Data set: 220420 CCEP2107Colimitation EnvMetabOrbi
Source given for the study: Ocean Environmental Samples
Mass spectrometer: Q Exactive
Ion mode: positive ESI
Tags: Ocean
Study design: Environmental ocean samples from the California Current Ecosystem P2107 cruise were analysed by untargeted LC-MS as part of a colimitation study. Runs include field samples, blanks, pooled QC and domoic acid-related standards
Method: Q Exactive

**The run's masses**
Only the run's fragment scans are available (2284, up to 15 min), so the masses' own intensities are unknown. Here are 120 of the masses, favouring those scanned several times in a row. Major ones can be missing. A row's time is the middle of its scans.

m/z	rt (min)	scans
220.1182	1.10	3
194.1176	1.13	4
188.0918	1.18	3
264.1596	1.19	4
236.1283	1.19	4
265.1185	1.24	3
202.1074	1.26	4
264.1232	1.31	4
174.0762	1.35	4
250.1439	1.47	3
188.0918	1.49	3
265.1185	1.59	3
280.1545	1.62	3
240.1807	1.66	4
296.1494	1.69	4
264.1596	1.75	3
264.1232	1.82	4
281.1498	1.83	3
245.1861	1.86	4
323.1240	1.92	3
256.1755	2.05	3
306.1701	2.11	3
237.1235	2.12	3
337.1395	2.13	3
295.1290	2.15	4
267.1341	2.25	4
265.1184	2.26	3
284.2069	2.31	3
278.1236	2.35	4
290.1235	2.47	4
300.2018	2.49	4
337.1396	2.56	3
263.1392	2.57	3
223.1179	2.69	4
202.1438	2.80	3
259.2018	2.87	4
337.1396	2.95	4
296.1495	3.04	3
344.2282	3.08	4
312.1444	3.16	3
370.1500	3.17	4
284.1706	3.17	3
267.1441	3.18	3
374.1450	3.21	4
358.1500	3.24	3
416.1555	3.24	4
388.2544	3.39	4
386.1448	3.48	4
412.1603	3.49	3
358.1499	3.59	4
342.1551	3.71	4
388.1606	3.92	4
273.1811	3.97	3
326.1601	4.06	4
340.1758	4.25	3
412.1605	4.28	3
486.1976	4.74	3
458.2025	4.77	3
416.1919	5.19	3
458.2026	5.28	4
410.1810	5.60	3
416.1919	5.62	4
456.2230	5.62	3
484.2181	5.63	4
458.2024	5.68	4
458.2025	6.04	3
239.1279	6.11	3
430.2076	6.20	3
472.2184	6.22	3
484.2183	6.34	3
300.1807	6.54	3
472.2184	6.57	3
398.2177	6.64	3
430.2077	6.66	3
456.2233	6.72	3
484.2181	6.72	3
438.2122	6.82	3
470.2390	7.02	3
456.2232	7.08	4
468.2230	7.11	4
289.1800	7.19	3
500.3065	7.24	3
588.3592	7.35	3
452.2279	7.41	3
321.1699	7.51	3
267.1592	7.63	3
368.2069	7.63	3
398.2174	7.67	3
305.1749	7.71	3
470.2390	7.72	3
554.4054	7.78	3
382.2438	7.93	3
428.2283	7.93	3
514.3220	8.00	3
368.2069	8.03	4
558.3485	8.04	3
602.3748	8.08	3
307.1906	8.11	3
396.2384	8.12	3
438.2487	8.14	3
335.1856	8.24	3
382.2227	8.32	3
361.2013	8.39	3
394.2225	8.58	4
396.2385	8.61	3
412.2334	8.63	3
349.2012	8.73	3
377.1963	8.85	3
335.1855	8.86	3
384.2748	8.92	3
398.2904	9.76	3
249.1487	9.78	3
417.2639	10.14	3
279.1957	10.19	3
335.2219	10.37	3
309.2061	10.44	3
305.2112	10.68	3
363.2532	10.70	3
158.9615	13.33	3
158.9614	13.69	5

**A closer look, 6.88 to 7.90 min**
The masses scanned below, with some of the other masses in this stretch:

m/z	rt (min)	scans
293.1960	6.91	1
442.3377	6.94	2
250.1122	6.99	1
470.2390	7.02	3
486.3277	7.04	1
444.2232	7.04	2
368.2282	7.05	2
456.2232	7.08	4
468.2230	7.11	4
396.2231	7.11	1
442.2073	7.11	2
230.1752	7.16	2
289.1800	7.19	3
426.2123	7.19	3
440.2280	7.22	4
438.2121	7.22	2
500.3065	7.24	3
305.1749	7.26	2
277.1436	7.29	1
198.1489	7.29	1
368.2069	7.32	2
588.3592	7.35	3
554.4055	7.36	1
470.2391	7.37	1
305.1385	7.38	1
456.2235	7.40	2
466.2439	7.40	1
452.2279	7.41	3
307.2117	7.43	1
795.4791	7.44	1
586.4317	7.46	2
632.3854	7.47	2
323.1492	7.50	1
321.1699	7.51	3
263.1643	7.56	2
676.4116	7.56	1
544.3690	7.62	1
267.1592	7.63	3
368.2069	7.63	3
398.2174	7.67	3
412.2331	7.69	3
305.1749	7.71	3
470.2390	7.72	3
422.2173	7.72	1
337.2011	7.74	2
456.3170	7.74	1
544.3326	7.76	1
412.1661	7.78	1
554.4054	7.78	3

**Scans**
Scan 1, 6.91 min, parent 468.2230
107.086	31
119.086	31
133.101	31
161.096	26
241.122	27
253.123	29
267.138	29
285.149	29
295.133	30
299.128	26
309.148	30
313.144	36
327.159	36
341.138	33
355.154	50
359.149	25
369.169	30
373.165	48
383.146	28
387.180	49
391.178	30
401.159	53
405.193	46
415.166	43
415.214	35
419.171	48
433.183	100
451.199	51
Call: Likely formula C23H30O9 ([M+NH4]+, ion C23H34NO9+). Estimated probability 0.96.
Peak assignments: 107.086 C8H11+ | 119.086 C9H11+ | 133.101 C10H13+ | 161.096 C11H13O+ | 241.122 C16H17O2+ | 253.123 C17H17O2+ | 285.149 C18H21O3+ | 309.148 C20H21O3+ | 327.159 C20H23O4+ | 341.138 C20H21O5+ | 355.154 C21H23O5+ | 359.149 C20H23O6+ | 369.169 C22H25O5+ | 373.165 C21H25O6+ | 387.180 C22H27O6+ | 401.159 C22H25O7+ | 419.171 C22H27O8+

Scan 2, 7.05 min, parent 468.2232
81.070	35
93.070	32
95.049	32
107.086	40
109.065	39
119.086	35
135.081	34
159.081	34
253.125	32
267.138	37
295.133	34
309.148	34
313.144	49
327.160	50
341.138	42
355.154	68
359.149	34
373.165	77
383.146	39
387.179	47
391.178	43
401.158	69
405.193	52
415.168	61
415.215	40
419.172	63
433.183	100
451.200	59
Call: Likely formula C23H30O9 ([M+NH4]+, ion C23H34NO9+). Estimated probability 0.96.
Peak assignments: 81.070 C6H9+ | 93.070 C7H9+ | 95.049 C6H7O+ | 107.086 C8H11+ | 109.065 C7H9O+ | 119.086 C9H11+ | 135.081 C9H11O+ | 159.081 C11H11O+ | 309.148 C20H21O3+ | 327.160 C20H23O4+ | 341.138 C20H21O5+ | 355.154 C21H23O5+ | 359.149 C20H23O6+ | 373.165 C21H25O6+

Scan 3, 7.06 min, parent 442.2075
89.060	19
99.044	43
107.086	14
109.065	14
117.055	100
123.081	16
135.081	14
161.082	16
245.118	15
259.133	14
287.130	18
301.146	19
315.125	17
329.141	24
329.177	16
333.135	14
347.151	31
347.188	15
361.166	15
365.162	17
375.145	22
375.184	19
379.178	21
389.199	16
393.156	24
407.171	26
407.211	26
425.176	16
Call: Ion formula probably C21H32NO9+.

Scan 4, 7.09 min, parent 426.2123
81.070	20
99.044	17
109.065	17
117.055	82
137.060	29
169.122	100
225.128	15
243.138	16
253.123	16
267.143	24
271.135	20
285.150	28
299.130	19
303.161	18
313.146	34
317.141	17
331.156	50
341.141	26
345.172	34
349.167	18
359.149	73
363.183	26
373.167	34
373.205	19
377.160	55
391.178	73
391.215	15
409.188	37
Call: The ion is C21H32NO8+. A better scan would help confirm this.

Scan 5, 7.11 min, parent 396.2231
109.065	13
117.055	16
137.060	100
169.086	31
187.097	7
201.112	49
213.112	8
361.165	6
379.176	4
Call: Likely formula C17H30O9 ([M+NH4]+, ion C17H34NO9+). Estimated probability 0.91.
Peak assignments: 109.065 C7H9O+ | 117.055 C5H9O3+ | 137.060 C8H9O2+ | 169.086 C9H13O3+ | 187.097 C9H15O4+ | 201.112 C10H17O4+ | 213.112 C11H17O4+

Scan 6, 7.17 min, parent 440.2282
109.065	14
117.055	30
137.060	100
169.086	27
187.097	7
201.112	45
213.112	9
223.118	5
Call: Likely formula C22H30O8 ([M+NH4]+, ion C22H34NO8+). Estimated probability 0.89.
Peak assignments: 109.065 C7H9O+ | 117.055 C5H9O3+ | 137.060 C8H9O2+ | 169.086 C9H13O3+ | 187.097 C9H15O4+ | 201.112 C10H17O4+ | 213.112 C11H17O4+ | 223.118 C9H19O6+

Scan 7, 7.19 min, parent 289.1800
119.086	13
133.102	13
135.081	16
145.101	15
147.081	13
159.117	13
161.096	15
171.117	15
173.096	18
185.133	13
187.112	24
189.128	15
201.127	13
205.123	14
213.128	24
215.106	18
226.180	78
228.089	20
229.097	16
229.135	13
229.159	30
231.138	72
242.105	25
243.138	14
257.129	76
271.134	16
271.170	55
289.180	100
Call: The ion is C18H25O3+. Estimated probability 0.99.
Peak assignments: 119.086 C9H11+ | 133.102 C10H13+ | 135.081 C9H11O+ | 145.101 C11H13+ | 147.081 C10H11O+ | 159.117 C12H15+ | 161.096 C11H13O+ | 171.117 C13H15+ | 173.096 C12H13O+ | 185.133 C14H17+ | 187.112 C13H15O+ | 189.128 C13H17O+ | 205.123 C13H17O2+ (C5H8O lost) | 213.128 C15H17O+ (C3H8O2 lost) | 215.106 C14H15O2+ (C4H10O lost) | 229.159 C16H21O+ (C2H4O2 lost) | 231.138 C15H19O2+ (C3H6O lost) | 243.138 C16H19O2+ (C2H6O lost) | 271.170 C18H23O2+ (H2O lost) | 289.180 precursor

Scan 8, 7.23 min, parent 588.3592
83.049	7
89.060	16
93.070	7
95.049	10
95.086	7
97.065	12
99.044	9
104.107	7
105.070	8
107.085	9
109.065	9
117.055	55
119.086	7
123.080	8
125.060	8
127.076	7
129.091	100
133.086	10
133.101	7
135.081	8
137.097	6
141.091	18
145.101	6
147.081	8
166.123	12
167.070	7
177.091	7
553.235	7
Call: Likely formula C26H50O13 ([M+NH4]+, ion C26H54NO13+). Estimated probability 0.84.
Peak assignments: 83.049 C5H7O+ | 89.060 C4H9O2+ | 93.070 C7H9+ | 95.049 C6H7O+ | 95.086 C7H11+ | 97.065 C6H9O+ | 99.044 C5H7O2+ | 105.070 C8H9+ | 107.085 C8H11+ | 109.065 C7H9O+ | 117.055 C5H9O3+ | 119.086 C9H11+ | 123.080 C8H11O+ | 125.060 C7H9O2+ | 127.076 C7H11O2+ | 129.091 C7H13O2+ | 133.086 C6H13O3+ | 133.101 C10H13+ | 135.081 C9H11O+ | 137.097 C9H13O+ | 141.091 C8H13O2+ | 145.101 C11H13+ | 147.081 C10H11O+ | 166.123 C10H16NO+ | 167.070 C9H11O3+ | 177.091 C11H13O2+

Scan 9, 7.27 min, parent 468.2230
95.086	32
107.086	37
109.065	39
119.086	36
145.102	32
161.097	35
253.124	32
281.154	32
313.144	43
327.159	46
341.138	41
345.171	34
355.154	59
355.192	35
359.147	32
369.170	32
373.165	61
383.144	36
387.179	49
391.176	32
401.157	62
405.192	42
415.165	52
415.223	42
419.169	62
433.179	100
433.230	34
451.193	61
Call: Likely formula C23H30O9 ([M+NH4]+, ion C23H34NO9+). Estimated probability 0.98.
Peak assignments: 95.086 C7H11+ | 107.086 C8H11+ | 109.065 C7H9O+ | 119.086 C9H11+ | 145.102 C11H13+ | 161.097 C11H13O+ | 253.124 C17H17O2+ | 327.159 C20H23O4+ | 341.138 C20H21O5+ | 345.171 C20H25O5+ | 355.154 C21H23O5+ | 355.192 C22H27O4+ | 369.170 C22H25O5+ | 373.165 C21H25O6+ | 387.179 C22H27O6+ | 391.176 C21H27O7+ (C2H7NO2 lost) | 405.192 C22H29O7+ (CH5NO2 lost)

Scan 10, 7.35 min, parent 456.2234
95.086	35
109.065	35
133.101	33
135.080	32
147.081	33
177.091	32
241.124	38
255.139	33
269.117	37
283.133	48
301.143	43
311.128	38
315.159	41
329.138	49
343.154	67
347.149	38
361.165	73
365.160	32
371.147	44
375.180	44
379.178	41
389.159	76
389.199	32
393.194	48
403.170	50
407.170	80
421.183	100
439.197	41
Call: Likely formula C22H30O9 ([M+NH4]+, ion C22H34NO9+). Estimated probability 0.98.
Peak assignments: 95.086 C7H11+ | 109.065 C7H9O+ | 133.101 C10H13+ | 135.080 C9H11O+ | 147.081 C10H11O+ | 177.091 C11H13O2+ | 241.124 C16H17O2+ | 311.128 C19H19O4+ | 315.159 C19H23O4+ | 329.138 C19H21O5+ | 343.154 C20H23O5+ | 347.149 C19H23O6+ | 361.165 C20H25O6+ | 365.160 C19H25O7+ (C3H9NO2 lost) | 375.180 C21H27O6+ | 389.159 C21H25O7+ | 407.170 C21H27O8+ | 439.197 C22H31O9+ (NH3 lost)

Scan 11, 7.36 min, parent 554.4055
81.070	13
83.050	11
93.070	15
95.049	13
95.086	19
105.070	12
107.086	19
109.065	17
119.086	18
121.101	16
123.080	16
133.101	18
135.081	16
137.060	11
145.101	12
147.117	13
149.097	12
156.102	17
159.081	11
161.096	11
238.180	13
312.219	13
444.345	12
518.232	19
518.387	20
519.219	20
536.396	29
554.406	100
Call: Ion formula probably C31H56NO7+. Estimated probability 0.81.
Peak assignments: 81.070 C6H9+ | 83.050 C5H7O+ | 93.070 C7H9+ | 95.049 C6H7O+ | 95.086 C7H11+ | 105.070 C8H9+ | 107.086 C8H11+ | 109.065 C7H9O+ | 119.086 C9H11+ | 121.101 C9H13+ | 123.080 C8H11O+ | 133.101 C10H13+ | 135.081 C9H11O+ | 137.060 C8H9O2+ | 145.101 C11H13+ | 147.117 C11H15+ | 149.097 C10H13O+ | 156.102 C8H14NO2+ | 159.081 C11H11O+ | 161.096 C11H13O+ | 238.180 C14H24NO2+ | 536.396 C31H54NO6+ (H2O lost) | 554.406 precursor

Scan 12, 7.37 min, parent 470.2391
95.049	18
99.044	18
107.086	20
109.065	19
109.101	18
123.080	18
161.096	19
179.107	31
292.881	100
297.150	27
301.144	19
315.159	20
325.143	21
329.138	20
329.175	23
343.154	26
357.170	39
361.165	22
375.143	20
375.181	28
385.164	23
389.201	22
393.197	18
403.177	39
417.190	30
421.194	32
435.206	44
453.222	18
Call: Likely formula C23H32O9 ([M+NH4]+, ion C23H36NO9+). Estimated probability 0.98.
Peak assignments: 95.049 C6H7O+ | 99.044 C5H7O2+ | 107.086 C8H11+ | 109.065 C7H9O+ | 109.101 C8H13+ | 123.080 C8H11O+ | 161.096 C11H13O+ | 179.107 C11H15O2+ | 325.143 C20H21O4+ | 329.175 C20H25O4+ | 343.154 C20H23O5+ | 357.170 C21H25O5+ | 361.165 C20H25O6+ | 375.143 C20H23O7+ | 375.181 C21H27O6+ | 417.190 C23H29O7+ (2 H2O + NH3 lost)

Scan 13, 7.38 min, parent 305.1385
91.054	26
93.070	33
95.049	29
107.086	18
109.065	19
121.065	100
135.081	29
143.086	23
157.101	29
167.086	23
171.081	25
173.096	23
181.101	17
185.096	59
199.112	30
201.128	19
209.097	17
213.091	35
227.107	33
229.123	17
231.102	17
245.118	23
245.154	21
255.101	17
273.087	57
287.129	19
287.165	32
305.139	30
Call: The ion is C17H21O5+. Estimated probability 1.00.
Peak assignments: 91.054 C7H7+ | 93.070 C7H9+ | 95.049 C6H7O+ | 107.086 C8H11+ | 109.065 C7H9O+ | 121.065 C8H9O+ | 135.081 C9H11O+ | 143.086 C11H11+ | 157.101 C12H13+ | 167.086 C13H11+ | 171.081 C12H11O+ | 173.096 C12H13O+ | 181.101 C14H13+ | 185.096 C13H13O+ | 199.112 C14H15O+ | 201.128 C14H17O+ | 209.097 C15H13O+ | 213.091 C14H13O2+ (C3H8O3 lost) | 227.107 C15H15O2+ (C2H6O3 lost) | 229.123 C15H17O2+ (C2H4O3 lost) | 231.102 C14H15O3+ (C3H6O2 lost) | 245.118 C15H17O3+ (C2H4O2 lost) | 255.101 C16H15O3+ | 287.129 C17H19O4+ (H2O lost) | 305.139 precursor

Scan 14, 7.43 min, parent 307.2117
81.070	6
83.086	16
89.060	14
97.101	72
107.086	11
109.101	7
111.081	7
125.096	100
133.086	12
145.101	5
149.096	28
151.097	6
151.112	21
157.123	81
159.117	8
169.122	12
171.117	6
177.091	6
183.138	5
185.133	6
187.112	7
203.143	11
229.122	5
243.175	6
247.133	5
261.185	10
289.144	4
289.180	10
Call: Likely formula C15H30O6 ([M+H]+, ion C15H31O6+). Estimated probability 0.97.
Peak assignments: 81.070 C6H9+ | 83.086 C6H11+ | 89.060 C4H9O2+ | 97.101 C7H13+ | 107.086 C8H11+ | 109.101 C8H13+ | 111.081 C7H11O+ | 125.096 C8H13O+ | 133.086 C6H13O3+ | 145.101 C11H13+ | 149.096 C10H13O+ | 151.097 C6H15O4+ | 151.112 C10H15O+ | 157.123 C9H17O2+ | 159.117 C12H15+ | 203.143 C14H19O+

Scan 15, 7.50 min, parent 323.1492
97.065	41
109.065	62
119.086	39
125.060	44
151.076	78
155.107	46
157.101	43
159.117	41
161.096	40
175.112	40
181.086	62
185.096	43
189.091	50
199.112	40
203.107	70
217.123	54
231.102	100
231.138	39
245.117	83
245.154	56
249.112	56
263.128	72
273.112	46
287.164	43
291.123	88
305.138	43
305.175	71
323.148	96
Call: Likely formula C17H22O6 ([M+H]+, ion C17H23O6+). Estimated probability 0.82.
Peak assignments: 97.065 C6H9O+ | 109.065 C7H9O+ | 119.086 C9H11+ | 125.060 C7H9O2+ | 151.076 C9H11O2+ | 155.107 C9H15O2+ | 157.101 C12H13+ | 159.117 C12H15+ | 161.096 C11H13O+ | 175.112 C12H15O+ | 181.086 C10H13O3+ | 185.096 C13H13O+ | 189.091 C12H13O2+ | 199.112 C14H15O+ | 203.107 C13H15O2+ | 217.123 C14H17O2+ | 231.102 C14H15O3+ (C3H8O3 lost) | 231.138 C15H19O2+ (C2H4O4 lost) | 245.117 C15H17O3+ (C2H6O3 lost) | 245.154 C16H21O2+ (CH2O4 lost) | 249.112 C14H17O4+ (C3H6O2 lost) | 263.128 C15H19O4+ (C2H4O2 lost) | 273.112 C16H17O4+ | 291.123 C16H19O5+ (CH4O lost) | 305.138 C17H21O5+ (H2O lost) | 323.148 precursor

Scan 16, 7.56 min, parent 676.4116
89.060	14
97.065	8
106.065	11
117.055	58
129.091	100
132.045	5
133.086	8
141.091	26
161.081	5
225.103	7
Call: Likely formula C30H58O15 ([M+NH4]+, ion C30H62NO15+). Estimated probability 0.99.
Peak assignments: 89.060 C4H9O2+ | 97.065 C6H9O+ | 117.055 C5H9O3+ | 129.091 C7H13O2+ | 133.086 C6H13O3+ | 141.091 C8H13O2+ | 161.081 C7H13O4+

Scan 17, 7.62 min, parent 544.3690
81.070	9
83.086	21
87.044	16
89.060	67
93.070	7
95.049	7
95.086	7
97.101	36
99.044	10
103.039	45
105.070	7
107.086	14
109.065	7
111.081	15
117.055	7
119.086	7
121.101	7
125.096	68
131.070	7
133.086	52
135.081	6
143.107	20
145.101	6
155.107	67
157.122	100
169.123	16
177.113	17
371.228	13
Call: Likely formula C25H50O11 ([M+NH4]+, ion C25H54NO11+). Estimated probability 0.97. Class: Fatty Acyls.
Peak assignments: 81.070 C6H9+ | 83.086 C6H11+ | 87.044 C4H7O2+ | 89.060 C4H9O2+ | 93.070 C7H9+ | 95.049 C6H7O+ | 95.086 C7H11+ | 97.101 C7H13+ | 99.044 C5H7O2+ | 103.039 C4H7O3+ | 105.070 C8H9+ | 107.086 C8H11+ | 109.065 C7H9O+ | 111.081 C7H11O+ | 117.055 C5H9O3+ | 119.086 C9H11+ | 121.101 C9H13+ | 125.096 C8H13O+ | 131.070 C6H11O3+ | 133.086 C6H13O3+ | 135.081 C9H11O+ | 143.107 C8H15O2+ | 145.101 C11H13+ | 155.107 C9H15O2+ | 157.122 C9H17O2+ | 169.123 C10H17O2+ | 177.113 C8H17O4+ | 371.228 C16H35O9+

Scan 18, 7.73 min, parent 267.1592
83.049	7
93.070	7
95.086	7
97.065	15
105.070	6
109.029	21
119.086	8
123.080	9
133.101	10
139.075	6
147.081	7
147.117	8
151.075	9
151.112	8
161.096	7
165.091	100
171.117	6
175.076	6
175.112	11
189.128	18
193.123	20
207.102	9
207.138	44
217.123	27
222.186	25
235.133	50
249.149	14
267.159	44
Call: The ion is C15H23O4+. Estimated probability 1.00.
Peak assignments: 83.049 C5H7O+ | 93.070 C7H9+ | 95.086 C7H11+ | 97.065 C6H9O+ | 105.070 C8H9+ | 109.029 C6H5O2+ | 119.086 C9H11+ | 123.080 C8H11O+ | 133.101 C10H13+ | 139.075 C8H11O2+ | 147.081 C10H11O+ | 147.117 C11H15+ | 151.075 C9H11O2+ | 151.112 C10H15O+ | 161.096 C11H13O+ | 165.091 C10H13O2+ | 171.117 C13H15+ | 175.112 C12H15O+ (C3H8O3 lost) | 189.128 C13H17O+ (C2H6O3 lost) | 193.123 C12H17O2+ (C3H6O2 lost) | 207.102 C12H15O3+ (C3H8O lost) | 207.138 C13H19O2+ (C2H4O2 lost) | 217.123 C14H17O2+ | 235.133 C14H19O3+ (CH4O lost) | 249.149 C15H21O3+ (H2O lost) | 267.159 precursor

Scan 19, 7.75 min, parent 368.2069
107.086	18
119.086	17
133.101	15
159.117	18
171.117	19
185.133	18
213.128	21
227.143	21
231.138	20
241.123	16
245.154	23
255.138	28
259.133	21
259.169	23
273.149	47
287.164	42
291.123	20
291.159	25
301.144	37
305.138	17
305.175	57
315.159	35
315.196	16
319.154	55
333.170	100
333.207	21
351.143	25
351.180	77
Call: Likely formula C19H26O6 ([M+NH4]+, ion C19H30NO6+). Estimated probability 0.99.
Peak assignments: 107.086 C8H11+ | 119.086 C9H11+ | 133.101 C10H13+ | 159.117 C12H15+ | 171.117 C13H15+ | 185.133 C14H17+ | 227.143 C16H19O+ | 231.138 C15H19O2+ | 241.123 C16H17O2+ | 245.154 C16H21O2+ | 255.138 C17H19O2+ | 259.133 C16H19O3+ | 259.169 C17H23O2+ | 273.149 C17H21O3+ | 287.164 C18H23O3+ | 291.123 C16H19O5+ | 291.159 C17H23O4+ (C2H7NO2 lost) | 301.144 C18H21O4+ | 305.138 C17H21O5+ | 305.175 C18H25O4+ (CH5NO2 lost) | 315.159 C19H23O4+ (2 H2O + NH3 lost) | 319.154 C18H23O5+ | 333.170 C19H25O5+ (H2O + NH3 lost) | 351.180 C19H27O6+ (NH3 lost)

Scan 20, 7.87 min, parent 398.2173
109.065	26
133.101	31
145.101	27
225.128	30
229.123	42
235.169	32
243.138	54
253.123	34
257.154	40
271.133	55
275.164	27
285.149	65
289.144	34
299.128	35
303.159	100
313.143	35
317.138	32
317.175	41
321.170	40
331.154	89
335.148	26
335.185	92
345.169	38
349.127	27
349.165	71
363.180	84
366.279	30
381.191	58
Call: Likely formula C20H28O7 ([M+NH4]+, ion C20H32NO7+). Estimated probability 0.97.
Peak assignments: 109.065 C7H9O+ | 133.101 C10H13+ | 145.101 C11H13+ | 235.169 C15H23O2+ | 253.123 C17H17O2+ | 257.154 C17H21O2+ | 271.133 C17H19O3+ | 275.164 C17H23O3+ | 285.149 C18H21O3+ | 289.144 C17H21O4+ | 299.128 C18H19O4+ | 303.159 C18H23O4+ | 313.143 C19H21O4+ | 317.138 C18H21O5+ | 317.175 C19H25O4+ | 321.170 C18H25O5+ (C2H7NO2 lost) | 331.154 C19H23O5+ | 335.185 C19H27O5+ (CH5NO2 lost) | 345.169 C20H25O5+ (2 H2O + NH3 lost) | 349.165 C19H25O6+ | 363.180 C20H27O6+ (H2O + NH3 lost) | 381.191 C20H29O7+ (NH3 lost)

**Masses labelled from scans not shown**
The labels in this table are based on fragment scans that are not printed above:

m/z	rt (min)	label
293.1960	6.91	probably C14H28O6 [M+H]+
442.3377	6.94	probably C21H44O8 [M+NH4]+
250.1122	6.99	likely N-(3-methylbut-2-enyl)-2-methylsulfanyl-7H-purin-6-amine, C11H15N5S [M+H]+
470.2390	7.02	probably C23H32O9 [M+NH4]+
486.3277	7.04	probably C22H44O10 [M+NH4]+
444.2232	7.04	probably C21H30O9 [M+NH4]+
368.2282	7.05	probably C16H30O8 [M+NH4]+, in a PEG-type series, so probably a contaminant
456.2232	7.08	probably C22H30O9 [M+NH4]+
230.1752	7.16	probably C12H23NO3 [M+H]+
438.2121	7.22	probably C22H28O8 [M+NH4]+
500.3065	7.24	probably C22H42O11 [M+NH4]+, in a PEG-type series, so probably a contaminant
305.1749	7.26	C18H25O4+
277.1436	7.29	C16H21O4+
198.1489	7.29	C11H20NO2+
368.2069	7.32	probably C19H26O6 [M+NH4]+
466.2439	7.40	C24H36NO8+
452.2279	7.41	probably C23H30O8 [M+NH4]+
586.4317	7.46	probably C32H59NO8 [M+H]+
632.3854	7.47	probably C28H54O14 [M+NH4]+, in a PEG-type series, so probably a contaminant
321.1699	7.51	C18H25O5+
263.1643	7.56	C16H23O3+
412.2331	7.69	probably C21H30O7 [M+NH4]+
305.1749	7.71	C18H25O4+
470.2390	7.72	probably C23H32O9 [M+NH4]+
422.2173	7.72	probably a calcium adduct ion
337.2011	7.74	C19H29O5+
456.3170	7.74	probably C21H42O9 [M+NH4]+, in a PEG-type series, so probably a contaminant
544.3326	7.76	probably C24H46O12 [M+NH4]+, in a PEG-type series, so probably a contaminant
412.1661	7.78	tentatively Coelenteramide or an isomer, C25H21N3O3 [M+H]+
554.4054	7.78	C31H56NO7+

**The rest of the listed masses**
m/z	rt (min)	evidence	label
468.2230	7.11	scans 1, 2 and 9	probably C23H30O9 [M+NH4]+
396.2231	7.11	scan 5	probably C17H30O9 [M+NH4]+
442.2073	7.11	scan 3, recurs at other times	tentatively C21H32NO9+ (perhaps background, or a peak's tail)
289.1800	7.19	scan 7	C18H25O3+
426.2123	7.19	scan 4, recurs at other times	probably C21H32NO8+ (perhaps background, or a peak's tail)
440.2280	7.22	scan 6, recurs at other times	probably C22H30O8 [M+NH4]+ (perhaps background, or a peak's tail)
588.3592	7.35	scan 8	probably C26H50O13 [M+NH4]+, in a PEG-type series, so probably a contaminant
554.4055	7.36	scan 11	tentatively C31H56NO7+
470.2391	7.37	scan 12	probably C23H32O9 [M+NH4]+
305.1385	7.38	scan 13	C17H21O5+
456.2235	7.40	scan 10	probably C22H30O9 [M+NH4]+
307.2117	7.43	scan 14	probably C15H30O6 [M+H]+
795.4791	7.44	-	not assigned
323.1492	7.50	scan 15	probably C17H22O6 [M+H]+
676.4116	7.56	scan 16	probably C30H58O15 [M+NH4]+, in a PEG-type series, so probably a contaminant
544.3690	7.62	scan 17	probably C25H50O11 [M+NH4]+, in a PEG-type series, so probably a contaminant
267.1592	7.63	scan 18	C15H23O4+
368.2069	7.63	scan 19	probably C19H26O6 [M+NH4]+
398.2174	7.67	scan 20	probably C20H28O7 [M+NH4]+